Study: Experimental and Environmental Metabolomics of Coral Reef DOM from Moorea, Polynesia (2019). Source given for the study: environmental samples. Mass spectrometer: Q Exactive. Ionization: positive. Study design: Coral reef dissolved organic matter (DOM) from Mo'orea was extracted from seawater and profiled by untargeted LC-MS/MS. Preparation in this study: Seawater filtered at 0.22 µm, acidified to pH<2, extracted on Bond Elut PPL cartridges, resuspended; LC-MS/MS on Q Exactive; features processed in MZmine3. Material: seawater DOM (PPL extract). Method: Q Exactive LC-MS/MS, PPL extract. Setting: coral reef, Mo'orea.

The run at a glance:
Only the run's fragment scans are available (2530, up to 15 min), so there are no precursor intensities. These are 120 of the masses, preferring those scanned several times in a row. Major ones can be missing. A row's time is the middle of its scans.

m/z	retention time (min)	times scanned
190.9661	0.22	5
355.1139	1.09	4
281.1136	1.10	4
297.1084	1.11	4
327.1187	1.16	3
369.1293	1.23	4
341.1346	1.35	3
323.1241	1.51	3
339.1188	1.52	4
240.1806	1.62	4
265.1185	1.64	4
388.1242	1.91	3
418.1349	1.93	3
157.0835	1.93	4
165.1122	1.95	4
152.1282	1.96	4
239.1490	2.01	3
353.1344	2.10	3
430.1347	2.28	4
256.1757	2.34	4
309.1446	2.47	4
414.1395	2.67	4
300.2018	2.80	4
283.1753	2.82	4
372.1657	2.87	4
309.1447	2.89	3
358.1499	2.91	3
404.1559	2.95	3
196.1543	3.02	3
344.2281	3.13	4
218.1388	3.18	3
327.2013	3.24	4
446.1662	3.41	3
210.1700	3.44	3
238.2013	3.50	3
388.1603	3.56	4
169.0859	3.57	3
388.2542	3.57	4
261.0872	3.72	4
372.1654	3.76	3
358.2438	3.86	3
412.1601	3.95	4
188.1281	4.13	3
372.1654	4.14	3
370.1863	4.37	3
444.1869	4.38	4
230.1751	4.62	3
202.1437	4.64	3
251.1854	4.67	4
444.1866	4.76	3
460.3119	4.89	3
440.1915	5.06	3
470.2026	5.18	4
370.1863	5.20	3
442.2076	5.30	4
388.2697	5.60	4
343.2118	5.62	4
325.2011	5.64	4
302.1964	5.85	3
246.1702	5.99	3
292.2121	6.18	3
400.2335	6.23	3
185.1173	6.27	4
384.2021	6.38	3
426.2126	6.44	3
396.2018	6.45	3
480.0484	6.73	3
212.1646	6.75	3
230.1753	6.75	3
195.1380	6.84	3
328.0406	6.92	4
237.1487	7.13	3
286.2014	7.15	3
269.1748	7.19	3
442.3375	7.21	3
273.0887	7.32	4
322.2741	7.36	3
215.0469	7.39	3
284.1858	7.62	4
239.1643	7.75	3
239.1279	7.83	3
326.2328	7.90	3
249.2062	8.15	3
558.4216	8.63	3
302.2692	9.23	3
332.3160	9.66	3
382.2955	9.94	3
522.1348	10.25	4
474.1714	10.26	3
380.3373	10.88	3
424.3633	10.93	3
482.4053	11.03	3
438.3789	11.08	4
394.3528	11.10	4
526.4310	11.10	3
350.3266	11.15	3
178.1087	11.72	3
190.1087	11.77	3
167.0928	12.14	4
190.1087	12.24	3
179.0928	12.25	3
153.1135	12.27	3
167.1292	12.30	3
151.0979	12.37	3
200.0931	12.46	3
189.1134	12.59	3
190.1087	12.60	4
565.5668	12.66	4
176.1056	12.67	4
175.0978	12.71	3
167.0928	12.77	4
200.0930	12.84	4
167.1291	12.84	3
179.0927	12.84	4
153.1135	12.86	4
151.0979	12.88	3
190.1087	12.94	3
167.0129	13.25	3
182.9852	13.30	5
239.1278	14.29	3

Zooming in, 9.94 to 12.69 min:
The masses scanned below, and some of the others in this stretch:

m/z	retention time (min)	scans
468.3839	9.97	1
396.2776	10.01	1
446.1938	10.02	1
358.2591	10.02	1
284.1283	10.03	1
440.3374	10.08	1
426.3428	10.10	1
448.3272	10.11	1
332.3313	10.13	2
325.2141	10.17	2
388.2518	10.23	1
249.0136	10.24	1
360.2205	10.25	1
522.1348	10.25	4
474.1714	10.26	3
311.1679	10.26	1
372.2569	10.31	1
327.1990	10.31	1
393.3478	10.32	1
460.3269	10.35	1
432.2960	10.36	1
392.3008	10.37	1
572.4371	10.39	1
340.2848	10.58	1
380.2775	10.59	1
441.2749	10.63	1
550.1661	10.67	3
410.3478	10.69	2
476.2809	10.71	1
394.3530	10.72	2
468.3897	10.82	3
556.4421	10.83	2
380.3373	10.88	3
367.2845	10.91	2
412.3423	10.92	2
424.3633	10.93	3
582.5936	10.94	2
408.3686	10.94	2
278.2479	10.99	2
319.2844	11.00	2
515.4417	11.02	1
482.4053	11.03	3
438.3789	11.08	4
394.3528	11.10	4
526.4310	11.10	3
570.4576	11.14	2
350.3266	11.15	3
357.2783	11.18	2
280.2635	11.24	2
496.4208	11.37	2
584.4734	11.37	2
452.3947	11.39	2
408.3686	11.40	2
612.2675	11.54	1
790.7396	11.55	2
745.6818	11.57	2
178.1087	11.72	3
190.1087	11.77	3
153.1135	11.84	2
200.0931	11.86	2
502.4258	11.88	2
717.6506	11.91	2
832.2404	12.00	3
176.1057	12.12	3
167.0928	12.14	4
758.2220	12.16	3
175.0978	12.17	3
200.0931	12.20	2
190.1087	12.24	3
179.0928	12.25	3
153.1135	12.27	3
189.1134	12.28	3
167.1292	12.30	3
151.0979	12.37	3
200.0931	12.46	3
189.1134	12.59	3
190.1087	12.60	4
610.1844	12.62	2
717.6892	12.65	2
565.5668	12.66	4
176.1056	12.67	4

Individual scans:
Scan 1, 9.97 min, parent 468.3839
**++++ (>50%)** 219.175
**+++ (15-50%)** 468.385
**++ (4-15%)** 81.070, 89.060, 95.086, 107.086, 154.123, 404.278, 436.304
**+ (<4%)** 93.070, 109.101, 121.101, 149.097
Ion formula probably C31H50NO2+. Estimated probability 0.77.
Annotated peaks:
m/z 468.385 C31H50NO2+ (precursor)
m/z 219.175 C15H23O+
m/z 154.123 C9H16NO+
m/z 107.086 C8H11+
m/z 95.086 C7H11+
m/z 81.070 C6H9+

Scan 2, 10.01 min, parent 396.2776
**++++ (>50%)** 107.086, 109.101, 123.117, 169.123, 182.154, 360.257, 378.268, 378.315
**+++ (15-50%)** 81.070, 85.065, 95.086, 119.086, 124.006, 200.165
Ion C19H42NO5S+, likely [M+H]+ of C19H41NO5S; structure open. This scan alone may not settle the call. Estimated probability 0.70.
Annotated peaks:
m/z 378.268 C19H40NO4S+ (H2O lost)
m/z 360.257 C19H38NO3S+ (2 H2O lost)
m/z 200.165 C11H22NO2+
m/z 182.154 C11H20NO+
m/z 169.123 C10H17O2+
m/z 124.006 C2H6NO3S+
m/z 123.117 C9H15+
m/z 119.086 C9H11+
m/z 109.101 C8H13+
m/z 107.086 C8H11+
m/z 95.086 C7H11+
m/z 85.065 C5H9O+
m/z 81.070 C6H9+

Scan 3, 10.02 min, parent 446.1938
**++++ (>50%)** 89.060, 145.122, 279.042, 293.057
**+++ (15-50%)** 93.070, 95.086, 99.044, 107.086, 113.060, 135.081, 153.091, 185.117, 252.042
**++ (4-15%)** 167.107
By mass alone: 167.107 C10H15O2+, 145.122 C8H17O2+, 135.081 C9H11O+, 113.060 C6H9O2+, 107.086 C8H11+, 99.044 C5H7O2+, 95.086 C7H11+, 93.070 C7H9+, 89.060 C4H9O2+.

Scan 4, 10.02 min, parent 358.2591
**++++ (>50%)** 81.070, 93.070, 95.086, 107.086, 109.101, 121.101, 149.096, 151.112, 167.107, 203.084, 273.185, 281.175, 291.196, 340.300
Ion C19H36NO5+, likely [M+NH4]+ of C19H32O5; structure open. Estimated probability 0.95.
Annotated peaks:
m/z 291.196 C18H27O3+
m/z 281.175 C16H25O4+
m/z 273.185 C18H25O2+
m/z 167.107 C10H15O2+
m/z 151.112 C10H15O+
m/z 149.096 C10H13O+
m/z 121.101 C9H13+
m/z 109.101 C8H13+
m/z 107.086 C8H11+
m/z 95.086 C7H11+
m/z 93.070 C7H9+
m/z 81.070 C6H9+

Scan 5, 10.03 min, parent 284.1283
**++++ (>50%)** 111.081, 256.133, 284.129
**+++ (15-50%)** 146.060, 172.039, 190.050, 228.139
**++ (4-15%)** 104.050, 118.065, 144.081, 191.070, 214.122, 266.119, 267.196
The ion is C17H18NO3+. Estimated probability 1.00.
Annotated peaks:
m/z 284.129 C17H18NO3+ (precursor)
m/z 266.119 C17H16NO2+ (H2O lost)
m/z 256.133 C16H18NO2+ (CO lost)
m/z 228.139 C15H18NO+ (C2O2 lost)
m/z 214.122 C14H16NO+ (C3H2O2 lost)
m/z 191.070 C11H11O3+ (C6H7N lost)
m/z 190.050 C10H8NO3+ (C7H10 lost)
m/z 172.039 C10H6NO2+
m/z 146.060 C9H8NO+
m/z 144.081 C10H10N+
m/z 118.065 C8H8N+
m/z 111.081 C7H11O+
m/z 104.050 C7H6N+

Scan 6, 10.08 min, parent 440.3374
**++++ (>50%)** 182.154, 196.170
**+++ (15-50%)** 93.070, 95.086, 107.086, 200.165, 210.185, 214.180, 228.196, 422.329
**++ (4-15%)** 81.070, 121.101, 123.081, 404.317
Ion formula probably C25H46NO5+. Estimated probability 0.89.
Annotated peaks:
m/z 404.317 C25H42NO3+ (2 H2O lost)
m/z 228.196 C13H26NO2+
m/z 214.180 C12H24NO2+
m/z 210.185 C13H24NO+
m/z 200.165 C11H22NO2+
m/z 196.170 C12H22NO+
m/z 182.154 C11H20NO+
m/z 123.081 C8H11O+
m/z 121.101 C9H13+
m/z 107.086 C8H11+
m/z 95.086 C7H11+
m/z 93.070 C7H9+
m/z 81.070 C6H9+

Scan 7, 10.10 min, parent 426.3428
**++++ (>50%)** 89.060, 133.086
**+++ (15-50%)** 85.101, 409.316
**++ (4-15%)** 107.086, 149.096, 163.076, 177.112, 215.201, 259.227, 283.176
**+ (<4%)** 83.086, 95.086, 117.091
Ion C21H48NO7+, likely [M+NH4]+ of C21H44O7; structure open. Estimated probability 0.98. Likely class: Organooxygen compounds.
Annotated peaks:
m/z 409.316 C21H45O7+ (NH3 lost)
m/z 283.176 C12H27O7+
m/z 215.201 C13H27O2+
m/z 177.112 C8H17O4+
m/z 163.076 C10H11O2+
m/z 149.096 C10H13O+
m/z 133.086 C6H13O3+
m/z 107.086 C8H11+
m/z 89.060 C4H9O2+
m/z 85.101 C6H13+
Ranked candidates for C21H44O7 [M+NH4]+:
CCCCCCCCCOCCOCCOCCOCCOCCOCCO 49%
none of these 51%

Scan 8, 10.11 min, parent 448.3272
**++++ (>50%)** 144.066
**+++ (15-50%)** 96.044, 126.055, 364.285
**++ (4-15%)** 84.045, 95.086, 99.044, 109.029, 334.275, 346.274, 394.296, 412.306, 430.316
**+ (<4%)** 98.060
Ion C23H46NO7+, likely [M+H]+ of C23H45NO7; structure open. Estimated probability 0.99.
Annotated peaks:
m/z 430.316 C23H44NO6+ (H2O lost)
m/z 412.306 C23H42NO5+ (2 H2O lost)
m/z 394.296 C23H40NO4+ (3 H2O lost)
m/z 364.285 C22H38NO3+
m/z 346.274 C22H36NO2+
m/z 334.275 C21H36NO2+
m/z 144.066 C6H10NO3+
m/z 126.055 C6H8NO2+
m/z 109.029 C6H5O2+
m/z 99.044 C5H7O2+
m/z 96.044 C5H6NO+
m/z 95.086 C7H11+
m/z 84.045 C4H6NO+

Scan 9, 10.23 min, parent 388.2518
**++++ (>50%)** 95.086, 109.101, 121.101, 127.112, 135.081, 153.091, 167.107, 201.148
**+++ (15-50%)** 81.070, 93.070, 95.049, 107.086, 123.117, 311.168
Best formula C20H37NO4S as [M+H]+; not identified further.
Annotated peaks:
m/z 311.168 C17H27O3S+
m/z 201.148 C11H21O3+
m/z 167.107 C10H15O2+
m/z 153.091 C9H13O2+
m/z 135.081 C9H11O+
m/z 127.112 C8H15O+
m/z 123.117 C9H15+
m/z 121.101 C9H13+
m/z 109.101 C8H13+
m/z 107.086 C8H11+
m/z 95.086 C7H11+
m/z 95.049 C6H7O+
m/z 93.070 C7H9+
m/z 81.070 C6H9+

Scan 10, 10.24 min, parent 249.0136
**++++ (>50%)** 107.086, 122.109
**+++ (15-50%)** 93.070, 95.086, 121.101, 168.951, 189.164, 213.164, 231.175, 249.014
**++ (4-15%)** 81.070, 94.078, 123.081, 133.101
Not annotated.

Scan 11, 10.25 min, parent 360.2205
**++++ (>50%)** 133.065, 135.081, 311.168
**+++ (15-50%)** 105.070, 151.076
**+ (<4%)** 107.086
Ion C18H34NO4S+, likely [M+NH4]+ of C18H30O4S; structure open. Estimated probability 0.84.
Annotated peaks:
m/z 311.168 C17H27O3S+
m/z 151.076 C9H11O2+
m/z 135.081 C9H11O+
m/z 133.065 C9H9O+
m/z 105.070 C8H9+

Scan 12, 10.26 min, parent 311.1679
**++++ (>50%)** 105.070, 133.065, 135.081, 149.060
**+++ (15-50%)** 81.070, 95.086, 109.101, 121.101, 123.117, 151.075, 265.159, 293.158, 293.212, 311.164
Precursor ion composition C17H27O3S+; no structure assigned.
Annotated peaks:
m/z 311.164 C17H27O3S+ (precursor)
m/z 293.158 C17H25O2S+ (H2O lost)
m/z 151.075 C9H11O2+
m/z 149.060 C9H9O2+
m/z 135.081 C9H11O+
m/z 133.065 C9H9O+
m/z 123.117 C9H15+
m/z 121.101 C9H13+
m/z 109.101 C8H13+
m/z 105.070 C8H9+
m/z 95.086 C7H11+
m/z 81.070 C6H9+

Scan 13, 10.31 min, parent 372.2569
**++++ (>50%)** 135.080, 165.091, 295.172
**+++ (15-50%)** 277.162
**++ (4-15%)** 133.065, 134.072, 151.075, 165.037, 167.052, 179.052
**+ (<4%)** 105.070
Ion formula probably C20H38NO3S+. Estimated probability 0.55.
Annotated peaks:
m/z 295.172 C17H27O2S+
m/z 277.162 C17H25OS+
m/z 179.052 C10H11OS+
m/z 167.052 C9H11OS+
m/z 165.091 C10H13O2+
m/z 165.037 C9H9OS+
m/z 151.075 C9H11O2+
m/z 135.080 C9H11O+
m/z 133.065 C9H9O+

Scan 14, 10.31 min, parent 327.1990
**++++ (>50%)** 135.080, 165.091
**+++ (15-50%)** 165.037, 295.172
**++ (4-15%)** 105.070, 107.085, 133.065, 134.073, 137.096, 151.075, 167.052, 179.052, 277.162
The ion is C18H31O3S+. Estimated probability 0.92.
Annotated peaks:
m/z 295.172 C17H27O2S+ (CH4O lost)
m/z 277.162 C17H25OS+
m/z 179.052 C10H11OS+
m/z 167.052 C9H11OS+
m/z 165.091 C10H13O2+
m/z 165.037 C9H9OS+
m/z 151.075 C9H11O2+
m/z 137.096 C9H13O+
m/z 135.080 C9H11O+
m/z 133.065 C9H9O+
m/z 107.085 C8H11+
m/z 105.070 C8H9+

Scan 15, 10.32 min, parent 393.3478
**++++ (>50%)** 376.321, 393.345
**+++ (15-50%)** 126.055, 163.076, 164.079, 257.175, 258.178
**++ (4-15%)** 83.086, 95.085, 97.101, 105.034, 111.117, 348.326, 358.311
Losses from the precursor: NH3 to 376.321. By mass alone: 126.055 C6H8NO2+, 111.117 C8H15+, 97.101 C7H13+, 95.085 C7H11+, 83.086 C6H11+.

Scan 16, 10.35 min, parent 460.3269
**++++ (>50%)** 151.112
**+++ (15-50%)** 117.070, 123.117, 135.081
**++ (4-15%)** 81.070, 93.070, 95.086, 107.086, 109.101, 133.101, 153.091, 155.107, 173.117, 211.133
Ion C24H46NO7+, likely [M+NH4]+ of C24H42O7; structure open. Estimated probability 0.94.
Annotated peaks:
m/z 211.133 C12H19O3+
m/z 173.117 C9H17O3+
m/z 155.107 C9H15O2+
m/z 153.091 C9H13O2+
m/z 151.112 C10H15O+
m/z 135.081 C9H11O+
m/z 133.101 C10H13+
m/z 123.117 C9H15+
m/z 117.070 C9H9+
m/z 109.101 C8H13+
m/z 107.086 C8H11+
m/z 95.086 C7H11+
m/z 93.070 C7H9+
m/z 81.070 C6H9+

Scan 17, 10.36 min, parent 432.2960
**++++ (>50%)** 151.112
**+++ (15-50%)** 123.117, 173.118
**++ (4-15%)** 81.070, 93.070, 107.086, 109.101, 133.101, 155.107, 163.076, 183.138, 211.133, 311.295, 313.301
Ion C22H42NO7+, likely [M+NH4]+ of C22H38O7; structure open. Estimated probability 0.99.
Annotated peaks:
m/z 311.295 C20H39O2+
m/z 211.133 C12H19O3+
m/z 183.138 C11H19O2+
m/z 173.118 C9H17O3+
m/z 163.076 C10H11O2+
m/z 155.107 C9H15O2+
m/z 151.112 C10H15O+
m/z 133.101 C10H13+
m/z 123.117 C9H15+
m/z 109.101 C8H13+
m/z 107.086 C8H11+
m/z 93.070 C7H9+
m/z 81.070 C6H9+

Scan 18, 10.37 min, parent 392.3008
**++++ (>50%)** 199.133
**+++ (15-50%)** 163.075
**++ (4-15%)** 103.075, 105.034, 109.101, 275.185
Ion formula probably C20H42NO6+. Estimated probability 0.85.
Annotated peaks:
m/z 275.185 C14H27O5+
m/z 199.133 C11H19O3+
m/z 163.075 C10H11O2+
m/z 109.101 C8H13+
m/z 105.034 C7H5O+
m/z 103.075 C5H11O2+

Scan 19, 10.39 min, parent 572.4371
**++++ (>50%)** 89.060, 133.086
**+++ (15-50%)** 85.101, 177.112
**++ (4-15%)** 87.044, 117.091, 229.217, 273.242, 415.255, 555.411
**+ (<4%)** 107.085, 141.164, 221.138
Level 3: related to the [M+NH4]+ ion of Polidocanol, CCCCCCCCCCCCOCCOCCOCCOCCOCCOCCOCCOCCOCCO, with -C2H4 (-28.0313 Da). Ion C28H62NO10+, neutral C28H58O10. Probably C2H4 fewer (chain two carbons shorter); the site is not known. Treat the relationship as a lead only.
Annotated peaks:
m/z 555.411 C28H59O10+ (NH3 lost)
m/z 415.255 C18H39O10+
m/z 273.242 C16H33O3+
m/z 229.217 C14H29O2+
m/z 221.138 C10H21O5+
m/z 177.112 C8H17O4+
m/z 141.164 C10H21+
m/z 133.086 C6H13O3+
m/z 117.091 C6H13O2+
m/z 89.060 C4H9O2+
m/z 87.044 C4H7O2+
m/z 85.101 C6H13+

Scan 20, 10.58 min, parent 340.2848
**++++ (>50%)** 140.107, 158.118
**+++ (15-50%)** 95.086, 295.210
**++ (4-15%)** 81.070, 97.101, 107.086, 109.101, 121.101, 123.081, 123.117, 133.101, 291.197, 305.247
Ion C20H38NO3+, likely [M+H]+ of C20H37NO3; structure open. Estimated probability 0.78.
Annotated peaks:
m/z 305.247 C20H33O2+ (H2O + NH3 lost)
m/z 158.118 C8H16NO2+
m/z 140.107 C8H14NO+
m/z 133.101 C10H13+
m/z 123.117 C9H15+
m/z 123.081 C8H11O+
m/z 121.101 C9H13+
m/z 109.101 C8H13+
m/z 107.086 C8H11+
m/z 97.101 C7H13+
m/z 95.086 C7H11+
m/z 81.070 C6H9+

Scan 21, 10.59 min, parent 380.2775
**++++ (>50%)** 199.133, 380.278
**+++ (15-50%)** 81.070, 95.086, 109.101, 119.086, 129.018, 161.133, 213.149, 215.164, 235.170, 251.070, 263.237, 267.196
Ion formula probably C20H39NNaO4+. This ion alone may not settle the call. Estimated probability 0.73.
Annotated peaks:
m/z 380.278 C20H39NNaO4+ (precursor)
m/z 267.196 C16H27O3+
m/z 263.237 C18H31O+
m/z 215.164 C12H23O3+
m/z 213.149 C12H21O3+
m/z 199.133 C11H19O3+
m/z 161.133 C12H17+
m/z 129.018 C5H5O4+
m/z 119.086 C9H11+
m/z 109.101 C8H13+
m/z 95.086 C7H11+
m/z 81.070 C6H9+

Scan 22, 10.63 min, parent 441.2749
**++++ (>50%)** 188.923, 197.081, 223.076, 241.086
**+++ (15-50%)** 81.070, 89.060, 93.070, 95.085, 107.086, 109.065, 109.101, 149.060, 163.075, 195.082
By mass alone: 109.101 C8H13+, 109.065 C7H9O+, 107.086 C8H11+, 95.085 C7H11+, 93.070 C7H9+, 89.060 C4H9O2+, 81.070 C6H9+.

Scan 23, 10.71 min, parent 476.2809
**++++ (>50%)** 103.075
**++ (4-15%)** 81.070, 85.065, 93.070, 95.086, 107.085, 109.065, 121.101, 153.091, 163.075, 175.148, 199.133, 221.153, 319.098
By mass alone: 153.091 C9H13O2+, 121.101 C9H13+, 109.065 C7H9O+, 107.085 C8H11+, 103.075 C5H11O2+, 95.086 C7H11+, 93.070 C7H9+, 85.065 C5H9O+, 81.070 C6H9+. Ranked ion formulas (unconfirmed): C30H38NO4+, score 0.17.

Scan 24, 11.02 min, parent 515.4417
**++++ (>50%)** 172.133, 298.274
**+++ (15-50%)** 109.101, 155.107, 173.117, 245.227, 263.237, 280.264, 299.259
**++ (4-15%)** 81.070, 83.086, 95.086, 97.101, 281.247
Ranked ion formulas (unconfirmed): C29H59N2O5+, score 0.69. Under C29H59N2O5+: fragments: 299.259 C18H35O3+, 298.274 C18H36NO2+, 281.247 C18H33O2+, 280.264 C18H34NO+, 263.237 C18H31O+, 245.227 C18H29+, 173.117 C9H17O3+, 172.133 C9H18NO2+, 155.107 C9H15O2+, 109.101 C8H13+, 97.101 C7H13+, 95.086 C7H11+, 83.086 C6H11+, 81.070 C6H9+.

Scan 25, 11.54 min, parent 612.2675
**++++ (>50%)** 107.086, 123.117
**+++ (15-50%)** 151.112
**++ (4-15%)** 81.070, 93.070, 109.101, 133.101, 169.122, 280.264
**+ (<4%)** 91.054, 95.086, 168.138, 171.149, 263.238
By mass alone: 169.122 C10H17O2+, 151.112 C10H15O+, 133.101 C10H13+, 123.117 C9H15+, 109.101 C8H13+, 107.086 C8H11+, 93.070 C7H9+, 81.070 C6H9+.

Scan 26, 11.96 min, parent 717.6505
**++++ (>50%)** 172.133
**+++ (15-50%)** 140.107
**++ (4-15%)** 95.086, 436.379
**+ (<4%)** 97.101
Ranked ion formulas (unconfirmed): C45H85N2O4+, score 0.90. Under C45H85N2O4+: assigned product ions: 436.379 C27H50NO3+, 172.133 C9H18NO2+, 140.107 C8H14NO+, 95.086 C7H11+.

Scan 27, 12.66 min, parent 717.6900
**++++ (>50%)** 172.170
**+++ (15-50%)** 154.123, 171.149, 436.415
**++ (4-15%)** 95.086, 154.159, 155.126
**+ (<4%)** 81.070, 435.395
By mass alone: 172.170 C10H22NO+, 171.149 C9H19N2O+, 154.123 C9H16NO+, 95.086 C7H11+.

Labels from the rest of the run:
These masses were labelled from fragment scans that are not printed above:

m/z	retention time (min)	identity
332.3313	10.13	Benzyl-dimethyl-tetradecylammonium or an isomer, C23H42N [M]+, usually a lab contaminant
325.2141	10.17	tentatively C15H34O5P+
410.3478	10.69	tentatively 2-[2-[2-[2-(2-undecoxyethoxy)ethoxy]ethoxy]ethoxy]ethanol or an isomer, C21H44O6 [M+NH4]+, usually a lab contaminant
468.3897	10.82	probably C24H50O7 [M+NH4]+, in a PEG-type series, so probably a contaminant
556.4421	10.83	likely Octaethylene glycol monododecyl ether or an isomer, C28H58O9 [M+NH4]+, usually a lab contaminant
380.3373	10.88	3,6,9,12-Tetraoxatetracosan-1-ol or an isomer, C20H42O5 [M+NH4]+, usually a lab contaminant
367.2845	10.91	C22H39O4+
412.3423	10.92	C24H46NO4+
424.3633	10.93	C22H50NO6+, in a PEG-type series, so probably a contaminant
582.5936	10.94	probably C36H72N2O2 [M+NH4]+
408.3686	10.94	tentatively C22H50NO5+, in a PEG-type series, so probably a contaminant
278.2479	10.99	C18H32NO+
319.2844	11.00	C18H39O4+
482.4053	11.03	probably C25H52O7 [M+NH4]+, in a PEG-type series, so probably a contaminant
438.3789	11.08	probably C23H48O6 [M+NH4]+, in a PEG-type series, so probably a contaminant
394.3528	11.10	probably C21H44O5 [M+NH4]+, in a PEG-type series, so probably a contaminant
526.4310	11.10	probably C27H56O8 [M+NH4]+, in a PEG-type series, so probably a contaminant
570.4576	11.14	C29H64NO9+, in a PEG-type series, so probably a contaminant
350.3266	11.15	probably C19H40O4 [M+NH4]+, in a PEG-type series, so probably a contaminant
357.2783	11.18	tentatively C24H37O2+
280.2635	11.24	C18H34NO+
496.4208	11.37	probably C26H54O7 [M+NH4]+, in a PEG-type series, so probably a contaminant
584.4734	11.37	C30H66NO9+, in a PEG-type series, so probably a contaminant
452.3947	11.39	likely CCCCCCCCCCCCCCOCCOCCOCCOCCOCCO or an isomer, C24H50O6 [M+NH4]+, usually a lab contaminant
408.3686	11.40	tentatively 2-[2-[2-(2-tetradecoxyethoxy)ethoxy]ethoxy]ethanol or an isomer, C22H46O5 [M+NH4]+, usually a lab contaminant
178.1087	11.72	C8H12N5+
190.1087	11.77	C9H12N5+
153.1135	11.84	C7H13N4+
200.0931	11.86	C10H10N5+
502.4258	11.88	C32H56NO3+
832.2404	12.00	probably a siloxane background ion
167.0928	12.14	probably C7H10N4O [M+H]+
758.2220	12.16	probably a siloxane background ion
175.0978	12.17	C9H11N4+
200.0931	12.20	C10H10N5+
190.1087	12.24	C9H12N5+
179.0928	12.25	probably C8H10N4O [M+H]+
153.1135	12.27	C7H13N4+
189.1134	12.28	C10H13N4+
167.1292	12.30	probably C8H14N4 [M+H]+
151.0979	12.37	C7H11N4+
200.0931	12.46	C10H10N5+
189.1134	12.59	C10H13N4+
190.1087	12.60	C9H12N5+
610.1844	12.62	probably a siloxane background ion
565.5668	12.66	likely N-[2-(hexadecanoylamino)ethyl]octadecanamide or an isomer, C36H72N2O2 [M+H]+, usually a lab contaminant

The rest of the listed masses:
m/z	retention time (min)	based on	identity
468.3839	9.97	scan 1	tentatively C31H50NO2+
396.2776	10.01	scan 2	probably C19H41NO5S [M+H]+
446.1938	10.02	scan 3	not assigned
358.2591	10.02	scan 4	probably C19H32O5 [M+NH4]+
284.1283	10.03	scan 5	C17H18NO3+
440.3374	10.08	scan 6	tentatively C25H46NO5+
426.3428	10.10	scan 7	probably C21H44O7 [M+NH4]+
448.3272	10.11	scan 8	probably C23H45NO7 [M+H]+
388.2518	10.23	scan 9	probably C20H37NO4S [M+H]+
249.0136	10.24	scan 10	not assigned
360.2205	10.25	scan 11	probably C18H30O4S [M+NH4]+
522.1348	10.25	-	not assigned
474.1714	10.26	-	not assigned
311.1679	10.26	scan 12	C17H27O3S+
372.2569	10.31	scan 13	tentatively C20H38NO3S+
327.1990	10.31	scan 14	C18H31O3S+
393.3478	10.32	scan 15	not assigned
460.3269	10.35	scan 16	probably C24H42O7 [M+NH4]+
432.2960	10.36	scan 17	probably C22H38O7 [M+NH4]+
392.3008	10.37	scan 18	tentatively C20H42NO6+
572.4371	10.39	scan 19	probably C28H58O10 [M+NH4]+, in a PEG-type series, so probably a contaminant
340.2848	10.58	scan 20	probably C20H37NO3 [M+H]+
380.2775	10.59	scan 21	tentatively C20H39NNaO4+
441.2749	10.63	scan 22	not assigned
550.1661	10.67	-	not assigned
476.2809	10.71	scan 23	not assigned
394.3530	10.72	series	probably an ethoxylated polymer, one of a series 44.026 Da apart in neutral mass
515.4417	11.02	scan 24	not assigned
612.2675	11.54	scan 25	not assigned
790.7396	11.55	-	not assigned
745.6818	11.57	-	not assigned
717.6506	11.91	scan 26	not assigned
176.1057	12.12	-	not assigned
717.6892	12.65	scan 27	not assigned
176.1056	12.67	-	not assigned